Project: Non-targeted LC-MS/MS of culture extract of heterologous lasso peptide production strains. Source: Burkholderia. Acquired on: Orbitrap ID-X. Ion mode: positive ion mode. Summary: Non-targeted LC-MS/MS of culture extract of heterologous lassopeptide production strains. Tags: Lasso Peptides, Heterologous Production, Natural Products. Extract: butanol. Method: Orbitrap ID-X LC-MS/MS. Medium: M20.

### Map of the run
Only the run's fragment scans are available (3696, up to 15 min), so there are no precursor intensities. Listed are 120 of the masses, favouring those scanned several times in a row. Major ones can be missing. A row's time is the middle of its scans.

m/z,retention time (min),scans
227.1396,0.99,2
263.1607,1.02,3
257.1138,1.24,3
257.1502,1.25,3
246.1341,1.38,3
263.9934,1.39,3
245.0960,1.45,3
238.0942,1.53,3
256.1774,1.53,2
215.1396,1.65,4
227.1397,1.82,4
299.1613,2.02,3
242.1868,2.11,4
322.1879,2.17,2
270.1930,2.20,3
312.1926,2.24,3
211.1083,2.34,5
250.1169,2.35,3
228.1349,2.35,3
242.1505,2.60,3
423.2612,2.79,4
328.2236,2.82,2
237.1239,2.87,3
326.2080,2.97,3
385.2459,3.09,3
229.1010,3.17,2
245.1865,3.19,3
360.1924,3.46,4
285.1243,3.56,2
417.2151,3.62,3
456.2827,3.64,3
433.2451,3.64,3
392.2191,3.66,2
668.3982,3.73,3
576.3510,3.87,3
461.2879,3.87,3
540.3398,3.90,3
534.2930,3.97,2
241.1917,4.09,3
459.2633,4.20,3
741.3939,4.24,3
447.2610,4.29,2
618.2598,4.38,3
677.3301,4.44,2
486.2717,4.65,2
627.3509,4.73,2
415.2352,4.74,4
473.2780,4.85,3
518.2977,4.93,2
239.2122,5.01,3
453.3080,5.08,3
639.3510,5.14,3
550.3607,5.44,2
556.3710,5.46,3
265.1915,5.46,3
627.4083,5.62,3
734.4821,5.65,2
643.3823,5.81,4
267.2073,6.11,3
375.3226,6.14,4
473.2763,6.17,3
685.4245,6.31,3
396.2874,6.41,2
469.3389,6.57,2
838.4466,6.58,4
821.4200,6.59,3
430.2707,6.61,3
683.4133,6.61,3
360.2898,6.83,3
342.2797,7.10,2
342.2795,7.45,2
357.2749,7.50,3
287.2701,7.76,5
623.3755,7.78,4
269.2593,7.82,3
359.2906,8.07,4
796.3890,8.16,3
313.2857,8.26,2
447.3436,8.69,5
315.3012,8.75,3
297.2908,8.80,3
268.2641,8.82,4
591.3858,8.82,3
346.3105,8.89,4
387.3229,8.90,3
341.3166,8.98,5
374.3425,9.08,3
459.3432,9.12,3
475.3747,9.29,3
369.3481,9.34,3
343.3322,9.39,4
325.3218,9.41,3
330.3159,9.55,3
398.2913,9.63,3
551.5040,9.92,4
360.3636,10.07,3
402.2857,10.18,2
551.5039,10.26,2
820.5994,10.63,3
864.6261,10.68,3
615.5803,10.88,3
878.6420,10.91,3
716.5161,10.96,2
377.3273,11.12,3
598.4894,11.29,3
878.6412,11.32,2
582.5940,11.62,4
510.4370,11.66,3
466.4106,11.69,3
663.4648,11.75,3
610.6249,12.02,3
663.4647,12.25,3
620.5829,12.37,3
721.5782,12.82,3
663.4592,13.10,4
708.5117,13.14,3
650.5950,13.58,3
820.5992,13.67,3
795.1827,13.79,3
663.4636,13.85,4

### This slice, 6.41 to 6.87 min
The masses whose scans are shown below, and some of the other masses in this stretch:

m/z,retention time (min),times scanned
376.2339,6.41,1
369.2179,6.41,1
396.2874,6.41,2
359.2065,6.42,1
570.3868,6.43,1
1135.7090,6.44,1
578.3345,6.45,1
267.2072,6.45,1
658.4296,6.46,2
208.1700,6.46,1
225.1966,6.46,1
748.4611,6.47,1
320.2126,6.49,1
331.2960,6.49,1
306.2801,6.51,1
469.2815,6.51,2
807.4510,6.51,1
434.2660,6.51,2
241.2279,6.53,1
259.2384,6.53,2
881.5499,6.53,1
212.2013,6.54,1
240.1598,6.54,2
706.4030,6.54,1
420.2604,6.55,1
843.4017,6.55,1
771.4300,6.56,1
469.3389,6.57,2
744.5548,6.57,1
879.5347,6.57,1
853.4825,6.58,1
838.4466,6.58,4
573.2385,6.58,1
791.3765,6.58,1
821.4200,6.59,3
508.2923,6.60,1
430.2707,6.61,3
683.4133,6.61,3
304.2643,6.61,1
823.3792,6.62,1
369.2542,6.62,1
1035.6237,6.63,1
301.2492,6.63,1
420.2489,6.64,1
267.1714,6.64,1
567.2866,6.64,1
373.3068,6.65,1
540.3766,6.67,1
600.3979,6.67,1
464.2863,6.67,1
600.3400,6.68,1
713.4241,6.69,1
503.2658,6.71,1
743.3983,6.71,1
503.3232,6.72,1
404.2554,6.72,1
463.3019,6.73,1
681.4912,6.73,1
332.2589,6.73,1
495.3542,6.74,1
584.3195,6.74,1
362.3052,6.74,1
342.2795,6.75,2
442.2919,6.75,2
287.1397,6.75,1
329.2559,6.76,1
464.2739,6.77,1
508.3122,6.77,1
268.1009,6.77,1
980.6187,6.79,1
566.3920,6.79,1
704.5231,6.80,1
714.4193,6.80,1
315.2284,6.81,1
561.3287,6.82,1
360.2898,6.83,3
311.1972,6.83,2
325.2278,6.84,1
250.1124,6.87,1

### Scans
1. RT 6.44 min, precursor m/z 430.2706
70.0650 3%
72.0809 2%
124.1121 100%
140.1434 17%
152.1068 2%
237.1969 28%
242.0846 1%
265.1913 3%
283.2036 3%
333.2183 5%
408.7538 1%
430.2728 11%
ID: Ion formula C24H36N3O4+; adduct and structure open.
Assigned peaks: 124.1121 C8H14N+; 140.1434 C9H18N+; 237.1969 C14H25N2O+; 333.2183 C19H29N2O3+; 430.2728 precursor

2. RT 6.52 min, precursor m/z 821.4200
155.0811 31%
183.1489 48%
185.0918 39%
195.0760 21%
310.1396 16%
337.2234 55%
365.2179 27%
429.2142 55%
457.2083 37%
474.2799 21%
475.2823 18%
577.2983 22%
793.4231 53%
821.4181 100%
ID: Ion C41H57N8O10+, likely [M+H]+ of C41H56N8O10; structure open.
Assigned peaks: 155.0811 C7H11N2O2+; 183.1489 C10H19N2O+; 185.0918 C8H13N2O3+; 195.0760 C9H11N2O3+; 310.1396 C14H20N3O5+; 793.4231 C40H57N8O9+; 821.4181 precursor

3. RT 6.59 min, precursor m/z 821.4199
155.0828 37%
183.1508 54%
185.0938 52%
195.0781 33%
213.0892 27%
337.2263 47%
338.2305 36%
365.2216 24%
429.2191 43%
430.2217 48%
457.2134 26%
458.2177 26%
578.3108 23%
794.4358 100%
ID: Ion C41H57N8O10+, likely [M+H]+ of C41H56N8O10; structure open.
Assigned peaks: 213.0892 C10H9N6+; 338.2305 C15H28N7O2+; 365.2216 C23H29N2O2+

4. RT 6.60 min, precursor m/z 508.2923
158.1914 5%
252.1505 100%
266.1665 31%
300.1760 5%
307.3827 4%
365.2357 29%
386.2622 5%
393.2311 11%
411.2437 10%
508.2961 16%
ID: Tentatively CC(=O)OC(C)C=CC(=O)NC1CC(C)C(CC=C(C)C=CC2OC(C)(O)CC3(CO3)C2O)OC1C or a related isomer (C27H41NO8, [M+H]+). This scan alone may not settle the call.
Assigned peaks: 252.1505 C18H20O+•; 266.1665 C19H22O+•; 365.2357 C24H31NO2+•; 393.2311 C25H31NO3+•; 508.2961 precursor

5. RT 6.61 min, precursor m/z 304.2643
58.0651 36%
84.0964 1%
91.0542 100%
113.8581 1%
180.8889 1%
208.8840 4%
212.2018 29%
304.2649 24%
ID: Ion C20H34NO+, likely [M]+ of C20H34NO; structure open.
Assigned peaks: 58.0651 C3H8N+; 91.0542 C7H7+; 212.2018 C13H26NO+; 304.2649 precursor
Chance of each structure for C20H34NO [M]+: CC(=O)CCCCCCCCC[N+](C)(C)Cc1ccccc1 (in silico) 0.22; not listed 0.78

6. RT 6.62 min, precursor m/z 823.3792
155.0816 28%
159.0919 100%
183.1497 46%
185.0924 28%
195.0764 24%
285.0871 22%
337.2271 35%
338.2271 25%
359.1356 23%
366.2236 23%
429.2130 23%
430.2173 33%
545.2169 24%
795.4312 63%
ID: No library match. No confident formula. By mass alone: 159.0919 C10H11N2+, 155.0816 C7H11N2O2+.

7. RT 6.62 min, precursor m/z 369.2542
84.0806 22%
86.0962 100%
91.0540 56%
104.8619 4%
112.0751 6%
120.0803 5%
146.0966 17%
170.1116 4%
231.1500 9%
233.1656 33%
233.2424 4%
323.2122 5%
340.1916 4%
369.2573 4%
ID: Ion formula C23H33N2O2+; adduct and structure open.
Assigned peaks: 84.0806 C5H10N+; 86.0962 C5H12N+; 91.0540 C7H7+; 112.0751 C6H10NO+; 120.0803 C8H10N+; 146.0966 C10H12N+; 231.1500 C14H19N2O+; 233.1656 C14H21N2O+; 323.2122 C21H27N2O+; 369.2573 precursor

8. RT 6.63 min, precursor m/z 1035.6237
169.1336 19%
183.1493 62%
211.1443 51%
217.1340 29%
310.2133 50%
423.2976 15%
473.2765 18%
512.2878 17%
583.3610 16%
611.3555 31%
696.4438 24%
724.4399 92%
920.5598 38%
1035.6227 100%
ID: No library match. No confident formula. By mass alone: 169.1336 C9H17N2O+.

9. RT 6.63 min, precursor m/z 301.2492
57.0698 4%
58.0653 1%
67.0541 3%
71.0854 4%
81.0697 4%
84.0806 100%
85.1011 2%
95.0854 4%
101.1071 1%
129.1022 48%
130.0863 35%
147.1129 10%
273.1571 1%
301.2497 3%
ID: Level 2: Lys-C10:0 | C16H32N2O3 | [M+H]+ | CCCCCCCCCC(=O)NC(CCCCN)C(=O)O Ambiguous: C10:0 N-Acyl Lysine (CCCCCCCCCC(=O)NCCCCC(N)C(=O)O) fits too.
Assigned peaks: 57.0698 C4H9+; 67.0541 C5H7+; 71.0854 C5H11+; 81.0697 C6H9+; 84.0806 C5H10N+; 85.1011 C6H13+; 95.0854 C7H11+; 101.1071 C5H13N2+; 129.1022 C6H13N2O+; 130.0863 C6H12NO2+; 147.1129 C6H15N2O2+; 301.2497 precursor

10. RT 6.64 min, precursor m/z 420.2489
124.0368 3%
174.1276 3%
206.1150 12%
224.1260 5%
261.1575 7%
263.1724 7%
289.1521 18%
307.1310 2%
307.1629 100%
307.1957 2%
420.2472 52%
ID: Ion C20H35N3NaO5+, likely [M+Na]+ of C20H35N3O5; structure open.
Assigned peaks: 206.1150 C10H17NNaO2+; 224.1260 C10H19NNaO3+; 261.1575 C13H22N2NaO2+; 263.1724 C13H24N2NaO2+; 289.1521 C14H22N2NaO3+; 307.1629 C14H24N2NaO4+; 420.2472 precursor

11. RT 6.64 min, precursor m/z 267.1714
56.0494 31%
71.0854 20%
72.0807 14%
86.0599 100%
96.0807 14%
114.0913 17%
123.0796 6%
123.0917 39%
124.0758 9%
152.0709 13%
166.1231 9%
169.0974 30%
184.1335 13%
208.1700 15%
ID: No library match. Candidate ion formulas, none certain: C14H23N2O3+, score 0.39. By mass alone: 169.0974 C8H13N2O2+, 166.1231 C10H16NO+, 152.0709 C8H10NO2+, 124.0758 C7H10NO+, 123.0917 C7H11N2+, 114.0913 C6H12NO+, 96.0807 C6H10N+, 86.0599 C4H8NO+, 72.0807 C4H10N+, 71.0854 C5H11+, 56.0494 C3H6N+.

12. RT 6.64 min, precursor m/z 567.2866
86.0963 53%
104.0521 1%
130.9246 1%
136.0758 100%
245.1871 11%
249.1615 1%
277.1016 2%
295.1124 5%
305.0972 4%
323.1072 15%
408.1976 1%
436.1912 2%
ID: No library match. Candidate ion formulas, none certain: C35H39N2O5+, score 0.29. By mass alone: 136.0758 C8H10NO+, 86.0963 C5H12N+.

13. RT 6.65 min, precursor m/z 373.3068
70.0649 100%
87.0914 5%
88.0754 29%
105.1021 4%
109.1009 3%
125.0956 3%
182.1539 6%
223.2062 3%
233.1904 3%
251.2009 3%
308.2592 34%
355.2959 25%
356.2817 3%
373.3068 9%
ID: Ion C20H41N2O4+, likely [M+H]+ of C20H40N2O4; structure open.
Assigned peaks: 70.0649 C4H8N+; 87.0914 C4H11N2+; 88.0754 C4H10NO+; 182.1539 C11H20NO+; 308.2592 C19H34NO2+; 355.2959 C20H39N2O3+; 373.3068 precursor

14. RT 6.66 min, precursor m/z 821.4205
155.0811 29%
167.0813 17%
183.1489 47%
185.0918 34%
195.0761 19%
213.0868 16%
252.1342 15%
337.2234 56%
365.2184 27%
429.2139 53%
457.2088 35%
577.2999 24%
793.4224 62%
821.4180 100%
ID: Ion C41H57N8O10+, likely [M+H]+ of C41H56N8O10; structure open.
Assigned peaks: 155.0811 C7H11N2O2+; 167.0813 C8H11N2O2+; 183.1489 C10H19N2O+; 185.0918 C8H13N2O3+; 195.0761 C9H11N2O3+; 213.0868 C9H13N2O4+; 252.1342 C12H18N3O3+; 793.4224 C40H57N8O9+; 821.4180 precursor

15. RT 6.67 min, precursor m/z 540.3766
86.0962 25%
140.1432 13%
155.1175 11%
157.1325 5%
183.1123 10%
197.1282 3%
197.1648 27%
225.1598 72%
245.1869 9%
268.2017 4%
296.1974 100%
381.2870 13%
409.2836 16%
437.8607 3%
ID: Ion C27H50N5O6+, likely [M+H]+ of C27H49N5O6; structure open.
Assigned peaks: 86.0962 C5H12N+; 140.1432 C9H18N+; 155.1175 C8H15N2O+; 183.1123 C9H15N2O2+; 197.1648 C11H21N2O+; 225.1598 C12H21N2O2+; 245.1869 C12H25N2O3+; 296.1974 C15H26N3O3+; 381.2870 C20H37N4O3+

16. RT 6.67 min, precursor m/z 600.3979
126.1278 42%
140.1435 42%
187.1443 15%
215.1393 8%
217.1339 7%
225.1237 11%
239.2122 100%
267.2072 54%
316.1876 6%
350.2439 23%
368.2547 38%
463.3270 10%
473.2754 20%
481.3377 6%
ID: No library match. No confident formula. By mass alone: 140.1435 C9H18N+, 126.1278 C8H16N+.

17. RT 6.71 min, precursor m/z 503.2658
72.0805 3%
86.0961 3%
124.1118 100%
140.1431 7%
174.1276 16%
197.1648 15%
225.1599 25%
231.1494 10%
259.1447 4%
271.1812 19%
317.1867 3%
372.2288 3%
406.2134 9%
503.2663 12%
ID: Best ion formula, uncertain: C29H35N4O4+.
Assigned peaks: 124.1118 C8H14N+; 140.1431 C9H18N+; 174.1276 C12H16N+; 197.1648 C11H21N2O+; 225.1599 C12H21N2O2+; 231.1494 C14H19N2O+; 271.1812 C17H23N2O+; 406.2134 C24H28N3O3+; 503.2663 precursor

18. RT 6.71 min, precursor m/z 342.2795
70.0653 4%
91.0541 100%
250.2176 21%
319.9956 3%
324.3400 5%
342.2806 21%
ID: Ion formula C23H36NO+; adduct and structure open.
Assigned peaks: 70.0653 C4H8N+; 91.0541 C7H7+; 250.2176 C16H28NO+; 342.2806 precursor

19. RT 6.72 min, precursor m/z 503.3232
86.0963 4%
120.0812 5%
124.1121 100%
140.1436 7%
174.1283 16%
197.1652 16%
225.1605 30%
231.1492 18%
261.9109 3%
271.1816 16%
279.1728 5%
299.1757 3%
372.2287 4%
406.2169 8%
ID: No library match. Candidate ion formulas, none certain: C27H43N4O5+, score 0.15. By mass alone: 174.1283 C12H16N+, 140.1436 C9H18N+, 124.1121 C8H14N+.

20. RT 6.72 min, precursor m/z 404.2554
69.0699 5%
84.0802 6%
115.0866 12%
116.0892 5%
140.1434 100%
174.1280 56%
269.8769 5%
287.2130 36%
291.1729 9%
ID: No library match. Candidate ion formulas, none certain: C22H34N3O4+, score 0.68. If right, neutral C22H33N3O4, [M+H]+. Under C22H34N3O4+: assigned product ions: 287.2130 C18H27N2O+, 174.1280 C12H16N+, 140.1434 C9H18N+, 115.0866 C5H11N2O+, 84.0802 C5H10N+, 69.0699 C5H9+.

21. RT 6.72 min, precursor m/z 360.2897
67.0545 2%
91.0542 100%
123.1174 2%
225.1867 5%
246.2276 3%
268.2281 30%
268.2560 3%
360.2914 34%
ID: Ion formula C23H38NO2+; adduct and structure open. Likely class: Benzene and substituted derivatives.
Assigned peaks: 91.0542 C7H7+; 268.2281 C16H30NO2+; 360.2914 precursor

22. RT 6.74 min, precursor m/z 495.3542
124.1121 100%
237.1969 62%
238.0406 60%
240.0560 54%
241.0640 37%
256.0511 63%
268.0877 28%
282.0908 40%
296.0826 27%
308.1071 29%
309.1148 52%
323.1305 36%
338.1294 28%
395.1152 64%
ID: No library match. No confident formula. By mass alone: 124.1121 C8H14N+.

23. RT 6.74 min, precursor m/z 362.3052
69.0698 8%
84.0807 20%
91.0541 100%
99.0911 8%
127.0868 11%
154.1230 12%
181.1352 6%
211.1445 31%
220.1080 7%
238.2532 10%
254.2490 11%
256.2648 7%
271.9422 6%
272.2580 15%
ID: Ion formula C23H40NO2+; adduct and structure open.
Assigned peaks: 69.0698 C5H9+; 84.0807 C5H10N+; 91.0541 C7H7+; 154.1230 C9H16NO+; 238.2532 C16H32N+; 254.2490 C16H32NO+; 256.2648 C16H34NO+; 272.2580 C16H34NO2+
Chance of each structure for C23H40NO2 [M]+: C[N+](C)(CCCCCCCCCCCCCC(=O)O)Cc1ccccc1 0.24; not listed 0.76

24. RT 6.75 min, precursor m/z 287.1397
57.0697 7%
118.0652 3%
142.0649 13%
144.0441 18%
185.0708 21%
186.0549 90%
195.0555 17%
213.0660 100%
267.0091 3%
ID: Ion C16H19N2O3+, likely [M+H]+ of C16H18N2O3; structure open.
Assigned peaks: 57.0697 C4H9+; 142.0649 C10H8N+; 144.0441 C9H6NO+; 185.0708 C11H9N2O+; 186.0549 C11H8NO2+; 213.0660 C12H9N2O2+
Chance of each structure for C16H18N2O3 [M+H]+: Quinolactacin D1/D2, CC(C)CC1(O)NC(=O)c2c1n(C)c1ccccc1c2=O 0.27; CC(C)CNC(=O)c1c(O)n2c3c(cccc3c1=O)CC2 0.06; CCC(C)NC(=O)c1c(O)n2c3c(cccc3c1=O)CC2 0.04; not listed 0.63

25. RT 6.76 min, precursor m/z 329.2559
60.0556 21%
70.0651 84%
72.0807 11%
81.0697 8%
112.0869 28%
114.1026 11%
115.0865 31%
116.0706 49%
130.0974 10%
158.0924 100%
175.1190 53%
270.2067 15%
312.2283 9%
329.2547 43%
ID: Level 2: C10:0 N-Acyl Arginine | C16H32N4O3 | [M+H]+ | CCCCCCCCCC(=O)NC(CCCN=C(N)N)C(=O)O.
Assigned peaks: 70.0651 C4H8N+; 72.0807 C4H10N+; 81.0697 C6H9+; 112.0869 C5H10N3+; 114.1026 C5H12N3+; 115.0865 C5H11N2O+; 116.0706 C5H10NO2+; 130.0974 C5H12N3O+; 158.0924 C6H12N3O2+ from *C(CCCN=C(N)N)C(=O)O; 175.1190 C6H15N4O2+ from *NC(CCCN=C(N)N)C(=O)O; 270.2067 C15H28NO3+ from *CCCC(NC(=O)CCCCCCCCC)C(=O)O; 312.2283 C16H30N3O3+; 329.2547 precursor

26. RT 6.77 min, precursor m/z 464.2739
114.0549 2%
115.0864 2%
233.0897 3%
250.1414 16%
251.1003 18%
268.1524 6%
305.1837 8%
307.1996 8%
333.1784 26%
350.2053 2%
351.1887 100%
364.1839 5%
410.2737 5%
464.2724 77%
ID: Ion C22H39N3NaO6+, likely [M+Na]+ of C22H39N3O6; structure open.
Assigned peaks: 250.1414 C12H21NNaO3+; 251.1003 C10H16N2NaO4+; 268.1524 C12H23NNaO4+; 305.1837 C15H26N2NaO3+; 307.1996 C15H28N2NaO3+; 333.1784 C16H26N2NaO4+; 351.1887 C16H28N2NaO5+; 364.1839 C16H27N3NaO5+; 464.2724 precursor

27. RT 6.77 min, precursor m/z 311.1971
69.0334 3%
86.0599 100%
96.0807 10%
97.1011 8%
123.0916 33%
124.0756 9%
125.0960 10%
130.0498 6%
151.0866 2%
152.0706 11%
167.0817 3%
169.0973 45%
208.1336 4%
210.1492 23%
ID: Best ion formula, uncertain: C16H27N2O4+.
Assigned peaks: 86.0599 C4H8NO+; 96.0807 C6H10N+; 97.1011 C7H13+; 123.0916 C7H11N2+; 124.0756 C7H10NO+; 130.0498 C5H8NO3+; 152.0706 C8H10NO2+; 169.0973 C8H13N2O2+; 208.1336 C12H18NO2+; 210.1492 C12H20NO2+

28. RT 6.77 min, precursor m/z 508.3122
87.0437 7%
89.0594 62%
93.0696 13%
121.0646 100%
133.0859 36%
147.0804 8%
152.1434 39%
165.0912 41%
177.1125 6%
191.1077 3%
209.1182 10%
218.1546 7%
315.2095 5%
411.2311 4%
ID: Ion formula C24H46NO10+; adduct and structure open.
Assigned peaks: 87.0437 C4H7O2+; 89.0594 C4H9O2+; 93.0696 C7H9+; 121.0646 C8H9O+; 133.0859 C6H13O3+; 147.0804 C10H11O+; 152.1434 C10H18N+; 165.0912 C10H13O2+; 177.1125 C8H17O4+; 209.1182 C12H17O3+; 218.1546 C14H20NO+

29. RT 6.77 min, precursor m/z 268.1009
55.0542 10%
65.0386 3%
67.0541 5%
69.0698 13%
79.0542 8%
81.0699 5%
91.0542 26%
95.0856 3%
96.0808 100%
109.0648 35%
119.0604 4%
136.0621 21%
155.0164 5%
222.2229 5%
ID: Ion C13H18NO3S+, likely [M+H]+ of C13H17NO3S; structure open.
Assigned peaks: 55.0542 C4H7+; 67.0541 C5H7+; 69.0698 C5H9+; 79.0542 C6H7+; 81.0699 C6H9+; 91.0542 C7H7+; 96.0808 C6H10N+; 109.0648 C7H9O+; 155.0164 C7H7O2S+
Chance of each structure: 5-cyanopentyl 4-methylbenzenesulfonate, Cc1ccc(S(=O)(=O)OCCCCCC#N)cc1 as [M+H]+ 0.30; (cyclohexylideneamino) 4-methylbenzenesulfonate, Cc1ccc(S(=O)(=O)ON=C2CCCCC2)cc1 as [M+H]+ 0.07; 6-[(4-methylphenyl)sulfonylamino]hexanoic acid, Cc1ccc(S(=O)(=O)NCCCCCC(=O)O)cc1 as [M+H-H2O]+ 0.03; not listed 0.60

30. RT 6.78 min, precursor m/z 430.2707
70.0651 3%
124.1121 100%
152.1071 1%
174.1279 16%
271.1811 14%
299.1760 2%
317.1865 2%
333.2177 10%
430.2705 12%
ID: Ion C24H36N3O4+, likely [M+H]+ of C24H35N3O4; structure open.
Assigned peaks: 124.1121 C8H14N+; 174.1279 C12H16N+; 271.1811 C17H23N2O+; 333.2177 C19H29N2O3+; 430.2705 precursor

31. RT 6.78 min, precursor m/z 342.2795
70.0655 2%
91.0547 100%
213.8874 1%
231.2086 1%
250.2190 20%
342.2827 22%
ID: Ion formula C23H36NO+; adduct and structure open.
Assigned peaks: 91.0547 C7H7+; 342.2827 precursor

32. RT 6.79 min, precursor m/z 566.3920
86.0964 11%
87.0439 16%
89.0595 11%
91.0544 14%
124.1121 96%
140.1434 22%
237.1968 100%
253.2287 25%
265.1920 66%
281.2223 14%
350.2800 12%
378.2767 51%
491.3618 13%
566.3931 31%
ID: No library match. No confident formula. By mass alone: 140.1434 C9H18N+, 124.1121 C8H14N+, 91.0544 C7H7+, 89.0595 C4H9O2+, 87.0439 C4H7O2+, 86.0964 C5H12N+.

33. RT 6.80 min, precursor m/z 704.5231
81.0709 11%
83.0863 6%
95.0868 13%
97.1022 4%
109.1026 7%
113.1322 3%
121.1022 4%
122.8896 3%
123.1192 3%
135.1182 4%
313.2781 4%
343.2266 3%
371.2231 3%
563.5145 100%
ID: Ion formula C38H75NO8P+; adduct and structure open. Likely class: Glycerophospholipids.
Assigned peaks: 83.0863 C6H11+; 563.5145 C33H72O4P+

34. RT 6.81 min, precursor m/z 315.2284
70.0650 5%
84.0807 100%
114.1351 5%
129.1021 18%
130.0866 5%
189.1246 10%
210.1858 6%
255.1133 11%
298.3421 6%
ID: Ion C16H31N2O4+, likely [M+H]+ of C16H30N2O4; structure open.
Assigned peaks: 70.0650 C4H8N+; 84.0807 C5H10N+; 129.1021 C6H13N2O+; 130.0866 C6H12NO2+; 210.1858 C13H24NO+
Chance of each structure for C16H30N2O4 [M+H]+: CCCCCCCC(=O)NCCCCC(NC(C)=O)C(=O)O (in silico) 0.17; not listed 0.83

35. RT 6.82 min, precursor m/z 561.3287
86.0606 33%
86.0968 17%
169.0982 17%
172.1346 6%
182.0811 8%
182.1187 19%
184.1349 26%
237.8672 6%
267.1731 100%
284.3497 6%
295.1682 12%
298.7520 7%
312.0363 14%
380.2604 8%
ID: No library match. No confident formula. By mass alone: 86.0968 C5H12N+, 86.0606 C4H8NO+.

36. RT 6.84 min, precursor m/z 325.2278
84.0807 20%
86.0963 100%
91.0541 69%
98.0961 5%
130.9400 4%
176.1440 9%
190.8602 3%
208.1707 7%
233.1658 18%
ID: Ion formula C21H29N2O+; adduct and structure open.
Assigned peaks: 84.0807 C5H10N+; 86.0963 C5H12N+; 91.0541 C7H7+; 98.0961 C6H12N+; 176.1440 C12H18N+; 233.1658 C14H21N2O+

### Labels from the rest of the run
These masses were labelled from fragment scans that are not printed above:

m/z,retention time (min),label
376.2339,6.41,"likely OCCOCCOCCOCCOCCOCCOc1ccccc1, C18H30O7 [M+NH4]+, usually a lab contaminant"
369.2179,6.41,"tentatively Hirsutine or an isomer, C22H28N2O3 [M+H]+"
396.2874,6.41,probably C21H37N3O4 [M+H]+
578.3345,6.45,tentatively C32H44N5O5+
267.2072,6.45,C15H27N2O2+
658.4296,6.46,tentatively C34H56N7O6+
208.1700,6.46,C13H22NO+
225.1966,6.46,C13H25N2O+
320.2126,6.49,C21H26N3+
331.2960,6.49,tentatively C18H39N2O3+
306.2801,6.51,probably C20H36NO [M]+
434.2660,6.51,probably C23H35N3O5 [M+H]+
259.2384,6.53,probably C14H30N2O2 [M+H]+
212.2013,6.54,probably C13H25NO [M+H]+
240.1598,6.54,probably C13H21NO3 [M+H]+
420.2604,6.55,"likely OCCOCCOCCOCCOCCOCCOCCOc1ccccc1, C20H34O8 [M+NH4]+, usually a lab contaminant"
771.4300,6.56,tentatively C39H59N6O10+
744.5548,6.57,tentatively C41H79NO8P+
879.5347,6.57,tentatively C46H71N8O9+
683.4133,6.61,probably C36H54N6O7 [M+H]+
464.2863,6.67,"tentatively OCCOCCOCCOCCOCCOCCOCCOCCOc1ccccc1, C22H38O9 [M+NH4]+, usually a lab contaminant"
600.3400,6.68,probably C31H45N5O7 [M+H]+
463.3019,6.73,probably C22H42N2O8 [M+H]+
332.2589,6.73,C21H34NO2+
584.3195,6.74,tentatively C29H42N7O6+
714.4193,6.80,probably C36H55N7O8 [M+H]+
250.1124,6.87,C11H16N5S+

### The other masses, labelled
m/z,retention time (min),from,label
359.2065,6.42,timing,"probably [M+H]+ of the molecule that gives 376.2339 (likely OCCOCCOCCOCCOCCOCCOc1ccccc1), usually a lab contaminant"
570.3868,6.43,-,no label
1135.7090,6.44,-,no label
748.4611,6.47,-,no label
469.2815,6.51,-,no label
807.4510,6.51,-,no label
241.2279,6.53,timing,probably [M+H-H2O]+ of the molecule that gives 259.2384 (C14H30N2O2)
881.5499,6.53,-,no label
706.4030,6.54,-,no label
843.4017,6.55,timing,probably [M+Na]+ of the molecule that gives 821.4200 (C41H56N8O10)
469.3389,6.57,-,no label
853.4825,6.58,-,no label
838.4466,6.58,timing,probably [M+NH4]+ of the molecule that gives 821.4200 (C41H56N8O10)
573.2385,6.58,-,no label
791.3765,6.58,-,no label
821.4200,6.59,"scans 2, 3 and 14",probably C41H56N8O10 [M+H]+
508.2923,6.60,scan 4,"tentatively CC(=O)OC(C)C=CC(=O)NC1CC(C)C(CC=C(C)C=CC2OC(C)(O)CC3(CO3)C2O)OC1C or an isomer, C27H41NO8 [M+H]+"
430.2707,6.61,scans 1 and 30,probably C24H35N3O4 [M+H]+
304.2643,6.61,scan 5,probably C20H34NO [M]+
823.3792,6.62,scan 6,no label
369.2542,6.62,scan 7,C23H33N2O2+
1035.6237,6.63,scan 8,no label
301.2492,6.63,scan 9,"putatively Lys-C10:0 or an isomer, C16H32N2O3 [M+H]+"
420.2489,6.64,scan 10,probably C20H35N3O5 [M+Na]+
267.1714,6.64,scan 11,no label
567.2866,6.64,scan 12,no label
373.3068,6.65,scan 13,probably C20H40N2O4 [M+H]+
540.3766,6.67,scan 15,probably C27H49N5O6 [M+H]+
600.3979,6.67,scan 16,no label
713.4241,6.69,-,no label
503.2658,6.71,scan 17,tentatively C29H35N4O4+
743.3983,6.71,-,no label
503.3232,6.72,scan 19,no label
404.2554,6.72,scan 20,no label
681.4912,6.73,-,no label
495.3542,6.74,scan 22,no label
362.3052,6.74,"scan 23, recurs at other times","C23H40NO2+ (perhaps background, or a peak's tail)"
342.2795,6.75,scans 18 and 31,C23H36NO+
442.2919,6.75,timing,probably [M+H]+ of the molecule that gives 464.2739 (C22H39N3O6)
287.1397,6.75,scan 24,probably C16H18N2O3 [M+H]+
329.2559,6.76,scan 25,"putatively C10:0 N-Acyl Arginine, C16H32N4O3 [M+H]+"
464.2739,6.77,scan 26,probably C22H39N3O6 [M+Na]+
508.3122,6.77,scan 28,C24H46NO10+
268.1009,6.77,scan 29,probably C13H17NO3S [M+H]+
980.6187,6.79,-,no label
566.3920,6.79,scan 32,no label
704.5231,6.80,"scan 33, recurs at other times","C38H75NO8P+ (perhaps background, or a peak's tail)"
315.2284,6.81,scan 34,probably C16H30N2O4 [M+H]+
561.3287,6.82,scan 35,no label
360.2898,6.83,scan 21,C23H38NO2+
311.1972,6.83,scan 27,tentatively C16H27N2O4+
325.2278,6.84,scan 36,C21H29N2O+

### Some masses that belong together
- At 6.41 min, 2 masses probably come from one molecule, likely OCCOCCOCCOCCOCCOCCOc1ccccc1 (C18H30O7), usually a lab contaminant: 376.2339 [M+NH4]+ and 359.2065 [M+H]+.
- At 6.53 min, 2 masses probably come from one molecule, C14H30N2O2: 259.2384 [M+H]+ and 241.2279 [M+H-H2O]+.
- At 6.59 min, 3 masses probably come from one molecule, C41H56N8O10: 821.4200 [M+H]+, 843.4017 [M+Na]+ and 838.4466 [M+NH4]+.
- At 6.77 min, 2 masses probably come from one molecule, C22H39N3O6: 464.2739 [M+Na]+ and 442.2919 [M+H]+.